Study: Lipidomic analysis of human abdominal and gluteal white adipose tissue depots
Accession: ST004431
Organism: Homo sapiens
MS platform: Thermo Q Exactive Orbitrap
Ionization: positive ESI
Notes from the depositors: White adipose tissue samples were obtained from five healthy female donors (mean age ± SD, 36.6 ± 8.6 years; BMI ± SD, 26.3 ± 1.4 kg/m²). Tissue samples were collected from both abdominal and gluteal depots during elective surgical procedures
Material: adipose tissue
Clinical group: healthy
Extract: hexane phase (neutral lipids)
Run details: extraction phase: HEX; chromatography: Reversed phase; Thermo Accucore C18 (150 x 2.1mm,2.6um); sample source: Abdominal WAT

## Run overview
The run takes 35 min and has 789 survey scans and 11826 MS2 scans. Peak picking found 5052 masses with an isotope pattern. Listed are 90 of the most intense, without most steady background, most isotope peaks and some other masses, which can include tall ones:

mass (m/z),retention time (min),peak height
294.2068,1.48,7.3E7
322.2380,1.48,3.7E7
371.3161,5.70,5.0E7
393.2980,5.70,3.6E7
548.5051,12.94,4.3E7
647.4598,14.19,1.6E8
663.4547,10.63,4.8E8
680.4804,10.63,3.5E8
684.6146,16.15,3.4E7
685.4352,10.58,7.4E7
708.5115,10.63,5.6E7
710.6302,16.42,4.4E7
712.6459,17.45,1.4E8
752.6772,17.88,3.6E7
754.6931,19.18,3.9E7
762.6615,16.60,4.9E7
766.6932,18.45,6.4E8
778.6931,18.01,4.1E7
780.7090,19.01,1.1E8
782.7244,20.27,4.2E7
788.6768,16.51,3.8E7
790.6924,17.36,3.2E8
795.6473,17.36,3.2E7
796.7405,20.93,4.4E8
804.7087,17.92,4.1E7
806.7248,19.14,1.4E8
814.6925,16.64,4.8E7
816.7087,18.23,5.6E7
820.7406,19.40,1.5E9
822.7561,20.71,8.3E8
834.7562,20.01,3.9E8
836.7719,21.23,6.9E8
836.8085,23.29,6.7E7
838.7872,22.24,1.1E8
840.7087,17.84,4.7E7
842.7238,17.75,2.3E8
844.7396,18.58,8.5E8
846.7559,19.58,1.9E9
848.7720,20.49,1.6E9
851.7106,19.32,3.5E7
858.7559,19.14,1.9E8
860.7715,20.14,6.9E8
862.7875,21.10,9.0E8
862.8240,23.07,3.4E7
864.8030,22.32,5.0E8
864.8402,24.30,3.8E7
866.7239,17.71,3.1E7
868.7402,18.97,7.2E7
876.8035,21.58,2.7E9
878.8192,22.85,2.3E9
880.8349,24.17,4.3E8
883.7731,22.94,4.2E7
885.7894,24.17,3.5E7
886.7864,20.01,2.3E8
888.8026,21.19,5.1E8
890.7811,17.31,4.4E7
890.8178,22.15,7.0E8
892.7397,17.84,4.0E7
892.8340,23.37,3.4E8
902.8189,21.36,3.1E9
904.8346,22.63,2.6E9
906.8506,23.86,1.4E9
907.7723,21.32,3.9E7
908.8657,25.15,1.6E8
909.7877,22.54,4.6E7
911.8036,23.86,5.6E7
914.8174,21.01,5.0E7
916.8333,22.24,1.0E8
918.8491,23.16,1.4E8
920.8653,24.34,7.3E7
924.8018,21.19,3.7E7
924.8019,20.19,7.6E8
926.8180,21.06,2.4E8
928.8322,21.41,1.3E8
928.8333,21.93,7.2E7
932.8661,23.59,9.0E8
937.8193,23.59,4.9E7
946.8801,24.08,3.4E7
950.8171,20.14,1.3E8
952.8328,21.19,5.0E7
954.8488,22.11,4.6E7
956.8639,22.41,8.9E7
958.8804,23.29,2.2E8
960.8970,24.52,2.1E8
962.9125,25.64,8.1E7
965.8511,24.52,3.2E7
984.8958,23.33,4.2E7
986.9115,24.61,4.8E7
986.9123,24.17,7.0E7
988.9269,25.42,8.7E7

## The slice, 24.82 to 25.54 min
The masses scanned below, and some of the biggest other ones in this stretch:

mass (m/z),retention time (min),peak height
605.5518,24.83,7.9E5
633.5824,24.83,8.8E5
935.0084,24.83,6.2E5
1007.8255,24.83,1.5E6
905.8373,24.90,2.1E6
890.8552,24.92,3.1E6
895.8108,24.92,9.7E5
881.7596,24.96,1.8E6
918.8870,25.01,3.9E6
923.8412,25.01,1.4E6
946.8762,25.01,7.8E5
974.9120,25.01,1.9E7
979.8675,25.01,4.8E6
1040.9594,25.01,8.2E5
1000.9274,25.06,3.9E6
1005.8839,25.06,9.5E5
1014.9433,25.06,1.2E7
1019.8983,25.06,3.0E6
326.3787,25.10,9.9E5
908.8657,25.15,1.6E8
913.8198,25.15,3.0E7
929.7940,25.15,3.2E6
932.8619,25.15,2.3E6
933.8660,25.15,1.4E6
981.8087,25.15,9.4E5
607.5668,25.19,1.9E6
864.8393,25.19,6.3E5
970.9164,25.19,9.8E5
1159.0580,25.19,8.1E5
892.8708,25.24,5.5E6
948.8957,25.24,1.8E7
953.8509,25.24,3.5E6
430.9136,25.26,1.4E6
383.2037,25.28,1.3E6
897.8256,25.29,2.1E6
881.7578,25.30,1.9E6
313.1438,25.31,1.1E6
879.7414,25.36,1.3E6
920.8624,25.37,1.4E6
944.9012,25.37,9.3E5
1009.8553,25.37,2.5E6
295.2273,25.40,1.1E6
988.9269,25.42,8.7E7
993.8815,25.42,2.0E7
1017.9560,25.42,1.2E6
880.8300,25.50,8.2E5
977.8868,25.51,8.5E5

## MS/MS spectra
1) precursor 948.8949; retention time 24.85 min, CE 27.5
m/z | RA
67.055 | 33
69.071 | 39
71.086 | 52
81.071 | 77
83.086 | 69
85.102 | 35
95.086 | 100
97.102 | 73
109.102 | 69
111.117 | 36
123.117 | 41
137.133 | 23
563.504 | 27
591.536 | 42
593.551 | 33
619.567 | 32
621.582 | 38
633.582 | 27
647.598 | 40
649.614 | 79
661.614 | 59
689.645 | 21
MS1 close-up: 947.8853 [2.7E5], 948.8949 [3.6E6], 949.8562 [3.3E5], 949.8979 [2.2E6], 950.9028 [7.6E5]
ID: Lipid: TG 57:1 (C60H114O6, [M+NH4]+). Only the total of carbons and double bonds is known.
Assigned peaks: 67.055 C5H7+; 69.071 C5H9+; 71.086 C5H11+; 81.071 C6H9+; 83.086 C6H11+; 85.102 C6H13+; 95.086 C7H11+; 97.102 C7H13+; 109.102 C8H13+; 111.117 C8H15+; 563.504 C36H67O4+; 591.536 C38H71O4+; 619.567 C40H75O4+; 621.582 C40H77O4+; 633.582 C41H77O4+; 649.614 C42H81O4+; 661.614 C43H81O4+

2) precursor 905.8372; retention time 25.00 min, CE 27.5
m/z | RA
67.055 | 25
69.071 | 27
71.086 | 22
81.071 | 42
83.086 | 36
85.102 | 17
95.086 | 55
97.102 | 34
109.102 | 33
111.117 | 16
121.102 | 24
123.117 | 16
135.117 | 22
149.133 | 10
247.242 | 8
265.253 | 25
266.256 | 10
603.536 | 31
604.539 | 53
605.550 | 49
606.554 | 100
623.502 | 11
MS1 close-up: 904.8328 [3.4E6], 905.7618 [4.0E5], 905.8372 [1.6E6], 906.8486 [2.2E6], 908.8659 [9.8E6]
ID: Small ions: 111.117 C8H15+, 109.102 C8H13+, 97.102 C7H13+, 95.086 C7H11+, 85.102 C6H13+, 83.086 C6H11+, 81.071 C6H9+, 71.086 C5H11+, 69.071 C5H9+, 67.055 C5H7+. Formula: undetermined. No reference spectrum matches.

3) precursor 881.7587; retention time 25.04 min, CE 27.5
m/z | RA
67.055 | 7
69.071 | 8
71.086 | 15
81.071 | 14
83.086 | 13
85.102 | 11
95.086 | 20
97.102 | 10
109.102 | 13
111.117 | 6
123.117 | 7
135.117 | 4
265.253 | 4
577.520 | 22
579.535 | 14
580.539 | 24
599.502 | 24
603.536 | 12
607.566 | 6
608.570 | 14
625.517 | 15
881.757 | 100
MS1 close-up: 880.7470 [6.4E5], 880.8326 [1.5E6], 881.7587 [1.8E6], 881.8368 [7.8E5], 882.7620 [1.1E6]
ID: Ion C55H102NaO6+, likely [M+Na]+ of C55H102O6; structure open. (p = 0.89). Class: Glycerolipids.
Assigned peaks: 67.055 C5H7+; 69.071 C5H9+; 71.086 C5H11+; 81.071 C6H9+; 83.086 C6H11+; 85.102 C6H13+; 95.086 C7H11+; 97.102 C7H13+; 109.102 C8H13+; 111.117 C8H15+; 265.253 C18H33O+; 579.535 C35H72NaO4+; 599.502 C37H68NaO4+; 607.566 C37H76NaO4+; 881.757 C55H102NaO6+ (precursor)

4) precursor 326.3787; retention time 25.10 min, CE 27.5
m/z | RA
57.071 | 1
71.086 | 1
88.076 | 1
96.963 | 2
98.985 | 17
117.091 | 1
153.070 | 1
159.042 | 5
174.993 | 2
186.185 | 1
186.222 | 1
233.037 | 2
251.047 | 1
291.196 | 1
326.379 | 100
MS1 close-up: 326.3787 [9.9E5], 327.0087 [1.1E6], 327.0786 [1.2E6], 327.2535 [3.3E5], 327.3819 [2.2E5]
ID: Ion formula probably C22H48N+.

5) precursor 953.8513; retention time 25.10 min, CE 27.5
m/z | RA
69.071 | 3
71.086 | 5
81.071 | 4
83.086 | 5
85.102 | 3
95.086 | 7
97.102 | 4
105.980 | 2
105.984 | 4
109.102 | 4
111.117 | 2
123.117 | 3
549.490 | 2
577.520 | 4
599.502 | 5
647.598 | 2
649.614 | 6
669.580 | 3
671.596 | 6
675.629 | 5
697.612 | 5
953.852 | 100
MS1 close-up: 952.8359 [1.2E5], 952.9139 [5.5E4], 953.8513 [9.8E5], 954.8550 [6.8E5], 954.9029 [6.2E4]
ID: This mass peaks at the same time as that of scan 1, and together they fit one molecule, C60H114O6, as [M+NH4]+ there and [M+Na]+ here. So this ion is probably C60H114NaO6+.
Assigned peaks: 69.071 C5H9+; 71.086 C5H11+; 81.071 C6H9+; 83.086 C6H11+; 85.102 C6H13+; 95.086 C7H11+; 97.102 C7H13+; 109.102 C8H13+; 111.117 C8H15+; 671.596 C42H80NaO4+; 675.629 C42H84NaO4+; 697.612 C44H82NaO4+; 953.852 C60H114NaO6+ (precursor)

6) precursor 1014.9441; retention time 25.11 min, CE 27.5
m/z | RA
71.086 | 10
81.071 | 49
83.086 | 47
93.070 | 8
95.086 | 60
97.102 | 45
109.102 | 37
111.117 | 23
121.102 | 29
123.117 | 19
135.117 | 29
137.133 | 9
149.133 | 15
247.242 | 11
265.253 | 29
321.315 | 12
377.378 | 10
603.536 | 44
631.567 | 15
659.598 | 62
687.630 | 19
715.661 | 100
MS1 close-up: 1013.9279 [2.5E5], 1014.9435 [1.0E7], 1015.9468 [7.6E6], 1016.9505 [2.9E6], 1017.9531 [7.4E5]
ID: Level 3: TG 62:3 | C65H120O6 | [M+NH4]+. Only the total of carbons and double bonds is known.
Assigned peaks: 71.086 C5H11+; 81.071 C6H9+; 83.086 C6H11+; 93.070 C7H9+; 95.086 C7H11+; 97.102 C7H13+; 109.102 C8H13+; 111.117 C8H15+; 247.242 C18H31+; 603.536 C39H71O4+; 631.567 C41H75O4+; 659.598 C43H79O4+; 687.630 C45H83O4+; 715.661 C47H87O4+

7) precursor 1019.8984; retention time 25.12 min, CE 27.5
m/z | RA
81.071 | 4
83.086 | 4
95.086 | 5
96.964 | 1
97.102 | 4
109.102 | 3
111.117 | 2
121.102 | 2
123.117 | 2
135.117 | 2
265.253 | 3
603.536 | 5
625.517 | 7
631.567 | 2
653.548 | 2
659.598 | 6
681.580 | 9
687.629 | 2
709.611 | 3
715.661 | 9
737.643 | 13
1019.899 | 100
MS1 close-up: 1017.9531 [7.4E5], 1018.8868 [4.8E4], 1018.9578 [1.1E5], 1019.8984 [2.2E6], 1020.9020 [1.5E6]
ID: Appears at about the same time as scan 6, and together they fit one molecule, C65H120O6, as [M+NH4]+ there and [M+Na]+ here. The ion is then C65H120NaO6+.
Assigned peaks: 81.071 C6H9+; 83.086 C6H11+; 95.086 C7H11+; 97.102 C7H13+; 109.102 C8H13+; 111.117 C8H15+; 625.517 C39H70NaO4+; 687.629 C43H84NaO4+; 715.661 C45H88NaO4+; 1019.899 C65H120NaO6+ (precursor)

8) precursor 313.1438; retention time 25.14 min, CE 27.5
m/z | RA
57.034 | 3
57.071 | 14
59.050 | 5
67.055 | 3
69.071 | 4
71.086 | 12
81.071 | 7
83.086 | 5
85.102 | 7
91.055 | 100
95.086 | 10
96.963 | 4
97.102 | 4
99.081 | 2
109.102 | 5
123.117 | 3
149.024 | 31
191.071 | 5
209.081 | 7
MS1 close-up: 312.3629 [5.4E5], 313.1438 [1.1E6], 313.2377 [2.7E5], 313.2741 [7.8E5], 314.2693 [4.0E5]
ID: [M+H]+ of C19H20O4; probably Benzyl butyl phthalate, CCCCOC(=O)c1ccccc1C(=O)OCc1ccccc1 or a near isomer. (p = 0.89) Class: Benzene and substituted derivatives. The spectrum may be mixed.
Assigned peaks: 57.071 C4H9+; 59.050 C3H7O+; 69.071 C5H9+; 71.086 C5H11+; 81.071 C6H9+; 83.086 C6H11+; 85.102 C6H13+; 91.055 C7H7+; 95.086 C7H11+; 109.102 C8H13+; 149.024 C8H5O3+; 191.071 C11H11O3+; 209.081 C11H13O4+

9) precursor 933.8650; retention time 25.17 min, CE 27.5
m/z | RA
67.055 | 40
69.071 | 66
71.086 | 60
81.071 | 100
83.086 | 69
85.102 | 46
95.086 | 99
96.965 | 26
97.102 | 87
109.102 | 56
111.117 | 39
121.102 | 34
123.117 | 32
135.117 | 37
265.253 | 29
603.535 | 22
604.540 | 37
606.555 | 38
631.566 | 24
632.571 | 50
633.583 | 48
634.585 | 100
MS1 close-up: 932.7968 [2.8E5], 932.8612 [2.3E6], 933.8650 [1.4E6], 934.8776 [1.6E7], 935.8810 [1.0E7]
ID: The ion is C59H114NO6+. (p = 0.90) Class: Glycerolipids. What was isolated is the M+1 isotope of that ion.

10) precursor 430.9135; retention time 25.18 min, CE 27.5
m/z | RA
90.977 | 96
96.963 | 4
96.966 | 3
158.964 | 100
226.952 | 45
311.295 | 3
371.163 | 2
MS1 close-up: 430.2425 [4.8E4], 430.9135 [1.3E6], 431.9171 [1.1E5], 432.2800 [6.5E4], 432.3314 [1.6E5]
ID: Reads as salt cluster ion. (p = 0.80)

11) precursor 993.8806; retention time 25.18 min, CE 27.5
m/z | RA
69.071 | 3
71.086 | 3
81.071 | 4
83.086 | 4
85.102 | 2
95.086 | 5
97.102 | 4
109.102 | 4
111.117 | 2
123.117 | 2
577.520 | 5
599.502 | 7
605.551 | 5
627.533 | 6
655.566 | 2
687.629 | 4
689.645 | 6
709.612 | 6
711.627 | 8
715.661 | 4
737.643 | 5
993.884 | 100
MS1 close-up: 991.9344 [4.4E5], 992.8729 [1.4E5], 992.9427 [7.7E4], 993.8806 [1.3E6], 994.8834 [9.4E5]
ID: Ion formula probably C63H118NaO6+. (p = 0.87). Class: Glycerolipids.
Assigned peaks: 69.071 C5H9+; 71.086 C5H11+; 81.071 C6H9+; 83.086 C6H11+; 85.102 C6H13+; 95.086 C7H11+; 97.102 C7H13+; 109.102 C8H13+; 111.117 C8H15+; 599.502 C37H68NaO4+; 627.533 C39H72NaO4+; 655.566 C41H76NaO4+; 687.629 C43H84NaO4+; 709.612 C45H82NaO4+; 715.661 C45H88NaO4+; 993.884 C63H118NaO6+ (precursor)

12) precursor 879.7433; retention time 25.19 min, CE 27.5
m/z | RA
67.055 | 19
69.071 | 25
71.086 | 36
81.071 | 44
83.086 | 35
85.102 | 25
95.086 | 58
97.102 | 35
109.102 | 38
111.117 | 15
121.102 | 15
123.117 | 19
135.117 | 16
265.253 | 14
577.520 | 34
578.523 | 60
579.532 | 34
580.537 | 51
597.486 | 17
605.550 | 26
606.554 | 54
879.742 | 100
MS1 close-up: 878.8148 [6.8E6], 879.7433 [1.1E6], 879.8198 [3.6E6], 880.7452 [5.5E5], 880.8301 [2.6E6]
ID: Ion formula probably C55H100NaO6+. (p = 0.79) Class: Glycerolipids. This scan alone may not settle the call. The spectrum may be mixed.
Assigned peaks: 67.055 C5H7+; 69.071 C5H9+; 71.086 C5H11+; 81.071 C6H9+; 83.086 C6H11+; 85.102 C6H13+; 95.086 C7H11+; 97.102 C7H13+; 109.102 C8H13+; 111.117 C8H15+; 265.253 C18H33O+; 577.520 C35H70NaO4+; 597.486 C37H66NaO4+; 605.550 C37H74NaO4+; 879.742 C55H100NaO6+ (precursor)

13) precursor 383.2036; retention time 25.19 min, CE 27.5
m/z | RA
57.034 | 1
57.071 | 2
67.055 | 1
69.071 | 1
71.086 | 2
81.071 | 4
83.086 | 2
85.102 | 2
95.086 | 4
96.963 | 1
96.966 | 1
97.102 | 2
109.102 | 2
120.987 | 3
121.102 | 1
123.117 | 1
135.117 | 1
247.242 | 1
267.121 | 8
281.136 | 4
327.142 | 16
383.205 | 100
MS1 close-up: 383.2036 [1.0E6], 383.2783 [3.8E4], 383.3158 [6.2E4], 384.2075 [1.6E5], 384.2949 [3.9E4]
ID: [M+Na]+ of C18H32O7, probably Tributyl citrate, CCCCOC(=O)CC(O)(CC(=O)OCCCC)C(=O)OCCCC. (p = 0.85). Class: Carboxylic acids and derivatives.
Assigned peaks: 57.034 C3H5O+; 57.071 C4H9+; 67.055 C5H7+; 69.071 C5H9+; 71.086 C5H11+; 81.071 C6H9+; 83.086 C6H11+; 85.102 C6H13+; 95.086 C7H11+; 97.102 C7H13+; 109.102 C8H13+; 267.121 C12H20NaO5+; 327.142 C14H24NaO7+ (C4H8 lost); 383.205 C18H32NaO7+ (precursor)
Candidates for C18H32O7 [M+Na]+, with the chance of each: 85% Tributyl citrate, CCCCOC(=O)CC(O)(CC(=O)OCCCC)C(=O)OCCCC; 4% tris(2-methylpropyl) 2-hydroxypropane-1,2,3-tricarboxylate, CC(C)COC(=O)CC(O)(CC(=O)OCC(C)C)C(=O)OCC(C)C; 11% not listed

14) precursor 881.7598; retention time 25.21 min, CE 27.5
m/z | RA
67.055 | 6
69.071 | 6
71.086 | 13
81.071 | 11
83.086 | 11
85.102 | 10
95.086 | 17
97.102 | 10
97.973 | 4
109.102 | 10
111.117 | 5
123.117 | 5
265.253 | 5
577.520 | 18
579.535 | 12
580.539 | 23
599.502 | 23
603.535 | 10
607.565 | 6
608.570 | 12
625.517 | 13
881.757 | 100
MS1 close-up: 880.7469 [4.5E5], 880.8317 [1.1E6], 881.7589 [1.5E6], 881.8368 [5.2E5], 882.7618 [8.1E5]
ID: Ion C55H102NaO6+, likely [M+Na]+ of C55H102O6; structure open. (p = 0.73). Class: Glycerolipids.
Assigned peaks: 67.055 C5H7+; 69.071 C5H9+; 71.086 C5H11+; 81.071 C6H9+; 83.086 C6H11+; 85.102 C6H13+; 95.086 C7H11+; 97.102 C7H13+; 109.102 C8H13+; 111.117 C8H15+; 265.253 C18H33O+; 579.535 C35H72NaO4+; 599.502 C37H68NaO4+; 603.535 C37H72NaO4+; 607.565 C37H76NaO4+; 881.757 C55H102NaO6+ (precursor)

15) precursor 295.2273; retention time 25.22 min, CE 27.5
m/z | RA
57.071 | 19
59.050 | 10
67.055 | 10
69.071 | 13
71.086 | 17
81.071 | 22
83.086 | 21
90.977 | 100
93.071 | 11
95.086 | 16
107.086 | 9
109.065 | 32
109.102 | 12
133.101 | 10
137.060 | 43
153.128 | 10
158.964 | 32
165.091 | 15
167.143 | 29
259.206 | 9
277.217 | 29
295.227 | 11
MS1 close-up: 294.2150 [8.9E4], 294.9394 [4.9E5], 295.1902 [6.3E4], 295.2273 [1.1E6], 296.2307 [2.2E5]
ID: The ion is C18H31O3+. (p = 0.99).
Assigned peaks: 57.071 C4H9+; 59.050 C3H7O+; 67.055 C5H7+; 69.071 C5H9+; 71.086 C5H11+; 81.071 C6H9+; 83.086 C6H11+; 93.071 C7H9+; 95.086 C7H11+; 107.086 C8H11+; 109.065 C7H9O+; 109.102 C8H13+; 133.101 C10H13+; 137.060 C8H9O2+; 153.128 C10H17O+; 165.091 C10H13O2+; 167.143 C11H19O+; 259.206 C18H27O+ (2 H2O lost); 277.217 C18H29O2+ (H2O lost); 295.227 C18H31O3+ (precursor)

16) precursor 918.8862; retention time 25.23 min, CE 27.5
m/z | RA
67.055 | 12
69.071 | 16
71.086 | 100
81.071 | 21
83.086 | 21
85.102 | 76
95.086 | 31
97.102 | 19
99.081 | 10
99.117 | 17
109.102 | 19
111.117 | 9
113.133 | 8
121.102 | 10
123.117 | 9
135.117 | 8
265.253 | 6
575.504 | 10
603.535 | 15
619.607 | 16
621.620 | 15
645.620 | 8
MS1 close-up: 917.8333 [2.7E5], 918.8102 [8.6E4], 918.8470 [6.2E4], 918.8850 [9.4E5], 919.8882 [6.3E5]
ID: Ion formula probably C59H116NO5+.
Assigned peaks: 67.055 C5H7+; 69.071 C5H9+; 71.086 C5H11+; 81.071 C6H9+; 83.086 C6H11+; 85.102 C6H13+; 95.086 C7H11+; 97.102 C7H13+; 99.081 C6H11O+; 99.117 C7H15+; 109.102 C8H13+; 111.117 C8H15+; 113.133 C8H17+; 265.253 C18H33O+; 619.607 C41H79O3+; 621.620 C41H81O3+; 645.620 C43H81O3+

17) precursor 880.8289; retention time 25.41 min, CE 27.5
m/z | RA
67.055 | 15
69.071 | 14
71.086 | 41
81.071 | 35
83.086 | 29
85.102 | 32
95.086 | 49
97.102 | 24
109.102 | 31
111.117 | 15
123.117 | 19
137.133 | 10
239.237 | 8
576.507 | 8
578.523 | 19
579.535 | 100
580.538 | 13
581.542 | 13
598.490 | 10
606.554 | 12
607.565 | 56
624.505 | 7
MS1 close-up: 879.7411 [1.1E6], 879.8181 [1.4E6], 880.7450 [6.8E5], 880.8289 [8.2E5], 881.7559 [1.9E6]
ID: Small ions: 111.117 C8H15+, 109.102 C8H13+, 97.102 C7H13+, 95.086 C7H11+, 85.102 C6H13+, 83.086 C6H11+, 81.071 C6H9+, 71.086 C5H11+, 69.071 C5H9+, 67.055 C5H7+. Formula: undetermined. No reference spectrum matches.

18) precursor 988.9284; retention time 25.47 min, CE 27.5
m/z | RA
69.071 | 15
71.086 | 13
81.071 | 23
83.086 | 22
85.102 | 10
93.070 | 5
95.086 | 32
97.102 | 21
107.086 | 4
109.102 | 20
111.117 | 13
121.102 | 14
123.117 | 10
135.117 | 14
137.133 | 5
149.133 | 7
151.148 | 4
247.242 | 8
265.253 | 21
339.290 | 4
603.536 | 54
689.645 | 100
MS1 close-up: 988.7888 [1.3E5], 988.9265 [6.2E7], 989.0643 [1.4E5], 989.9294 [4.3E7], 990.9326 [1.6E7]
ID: This mass peaks at the same time as that of scan 11, and together they fit one molecule, C63H118O6, as [M+Na]+ there and [M+NH4]+ here. triacylglycerol; TG 60:2; C63H118O6; [M+NH4]+. Sum composition; the individual chains are not resolved.
Assigned peaks: 69.071 C5H9+; 71.086 C5H11+; 81.071 C6H9+; 83.086 C6H11+; 85.102 C6H13+; 93.070 C7H9+; 95.086 C7H11+; 97.102 C7H13+; 107.086 C8H11+; 109.102 C8H13+; 111.117 C8H15+; 603.536 C39H71O4+; 689.645 C45H85O4+

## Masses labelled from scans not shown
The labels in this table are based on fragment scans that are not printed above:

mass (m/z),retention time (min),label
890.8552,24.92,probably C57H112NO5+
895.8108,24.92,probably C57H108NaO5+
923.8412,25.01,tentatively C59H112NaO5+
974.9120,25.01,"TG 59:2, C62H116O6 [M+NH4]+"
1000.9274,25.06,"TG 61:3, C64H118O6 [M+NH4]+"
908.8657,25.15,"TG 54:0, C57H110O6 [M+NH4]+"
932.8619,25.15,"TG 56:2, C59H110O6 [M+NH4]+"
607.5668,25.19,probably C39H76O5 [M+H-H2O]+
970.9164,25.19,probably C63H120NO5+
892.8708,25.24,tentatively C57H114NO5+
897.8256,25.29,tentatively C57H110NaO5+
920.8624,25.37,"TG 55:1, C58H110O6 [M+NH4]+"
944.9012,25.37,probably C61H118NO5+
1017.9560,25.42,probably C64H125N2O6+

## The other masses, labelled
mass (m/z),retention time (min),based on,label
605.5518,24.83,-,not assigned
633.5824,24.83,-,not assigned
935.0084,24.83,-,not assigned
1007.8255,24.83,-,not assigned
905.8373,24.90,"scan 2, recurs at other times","not assigned (perhaps background, or a peak's tail)"
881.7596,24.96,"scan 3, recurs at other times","probably C55H102O6 [M+Na]+ (perhaps background, or a peak's tail)"
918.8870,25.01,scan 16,tentatively C59H116NO5+
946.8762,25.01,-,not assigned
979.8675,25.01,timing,probably [M+Na]+ of the molecule that gives 974.9120 (TG 59:2)
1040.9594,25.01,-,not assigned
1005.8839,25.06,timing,probably [M+Na]+ of the molecule that gives 1000.9274 (TG 61:3)
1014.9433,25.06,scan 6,"TG 62:3, C65H120O6 [M+NH4]+"
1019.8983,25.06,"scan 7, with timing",probably [M+Na]+ of the molecule that gives 1014.9433 (TG 62:3)
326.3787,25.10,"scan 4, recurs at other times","tentatively C22H48N+ (perhaps background, or a peak's tail)"
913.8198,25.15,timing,probably [M+Na]+ of the molecule that gives 908.8657 (TG 54:0)
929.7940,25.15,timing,probably [M+K]+ of the molecule that gives 908.8657 (TG 54:0)
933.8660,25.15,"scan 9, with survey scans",probably an isotope peak of 932.8619
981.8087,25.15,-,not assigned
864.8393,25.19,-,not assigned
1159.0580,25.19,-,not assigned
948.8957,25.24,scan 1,"TG 57:1, C60H114O6 [M+NH4]+"
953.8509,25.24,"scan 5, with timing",probably [M+Na]+ of the molecule that gives 948.8957 (TG 57:1)
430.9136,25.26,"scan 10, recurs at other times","probably a salt cluster ion (perhaps background, or a peak's tail)"
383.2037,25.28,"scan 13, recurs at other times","likely Tributyl citrate, C18H32O7 [M+Na]+, usually a lab contaminant (perhaps background, or a peak's tail)"
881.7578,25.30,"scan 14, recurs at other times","probably C55H102O6 [M+Na]+ (perhaps background, or a peak's tail)"
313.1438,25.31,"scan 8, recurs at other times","likely Benzyl butyl phthalate or an isomer, C19H20O4 [M+H]+ (the spectrum may be mixed), usually a lab contaminant (perhaps background, or a peak's tail)"
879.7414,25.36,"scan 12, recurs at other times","tentatively C55H100NaO6+ (the spectrum may be mixed) (perhaps background, or a peak's tail)"
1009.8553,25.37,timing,probably [M+K]+ of the molecule that gives 988.9269 (TG 60:2)
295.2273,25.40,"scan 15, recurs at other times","C18H31O3+ (perhaps background, or a peak's tail)"
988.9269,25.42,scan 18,"TG 60:2, C63H118O6 [M+NH4]+"
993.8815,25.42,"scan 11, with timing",probably [M+Na]+ of the molecule that gives 988.9269 (TG 60:2)
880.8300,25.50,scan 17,not assigned
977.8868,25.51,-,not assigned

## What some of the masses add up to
- At 25.01 min, 2 masses probably come from one molecule, TG 59:2 (C62H116O6): 974.9120 [M+NH4]+ and 979.8675 [M+Na]+.
- At 25.06 min, 2 masses probably come from one molecule, TG 62:3 (C65H120O6): 1014.9433 [M+NH4]+ and 1019.8983 [M+Na]+.
- At 25.06 min, 2 masses probably come from one molecule, TG 61:3 (C64H118O6): 1000.9274 [M+NH4]+ and 1005.8839 [M+Na]+.
- At 25.15 min, 3 masses probably come from one molecule, TG 54:0 (C57H110O6): 908.8657 [M+NH4]+, 913.8198 [M+Na]+ and 929.7940 [M+K]+.
- At 25.24 min, 2 masses probably come from one molecule, TG 57:1 (C60H114O6): 948.8957 [M+NH4]+ and 953.8509 [M+Na]+.
- At 25.42 min, 3 masses probably come from one molecule, TG 60:2 (C63H118O6): 988.9269 [M+NH4]+, 993.8815 [M+Na]+ and 1009.8553 [M+K]+.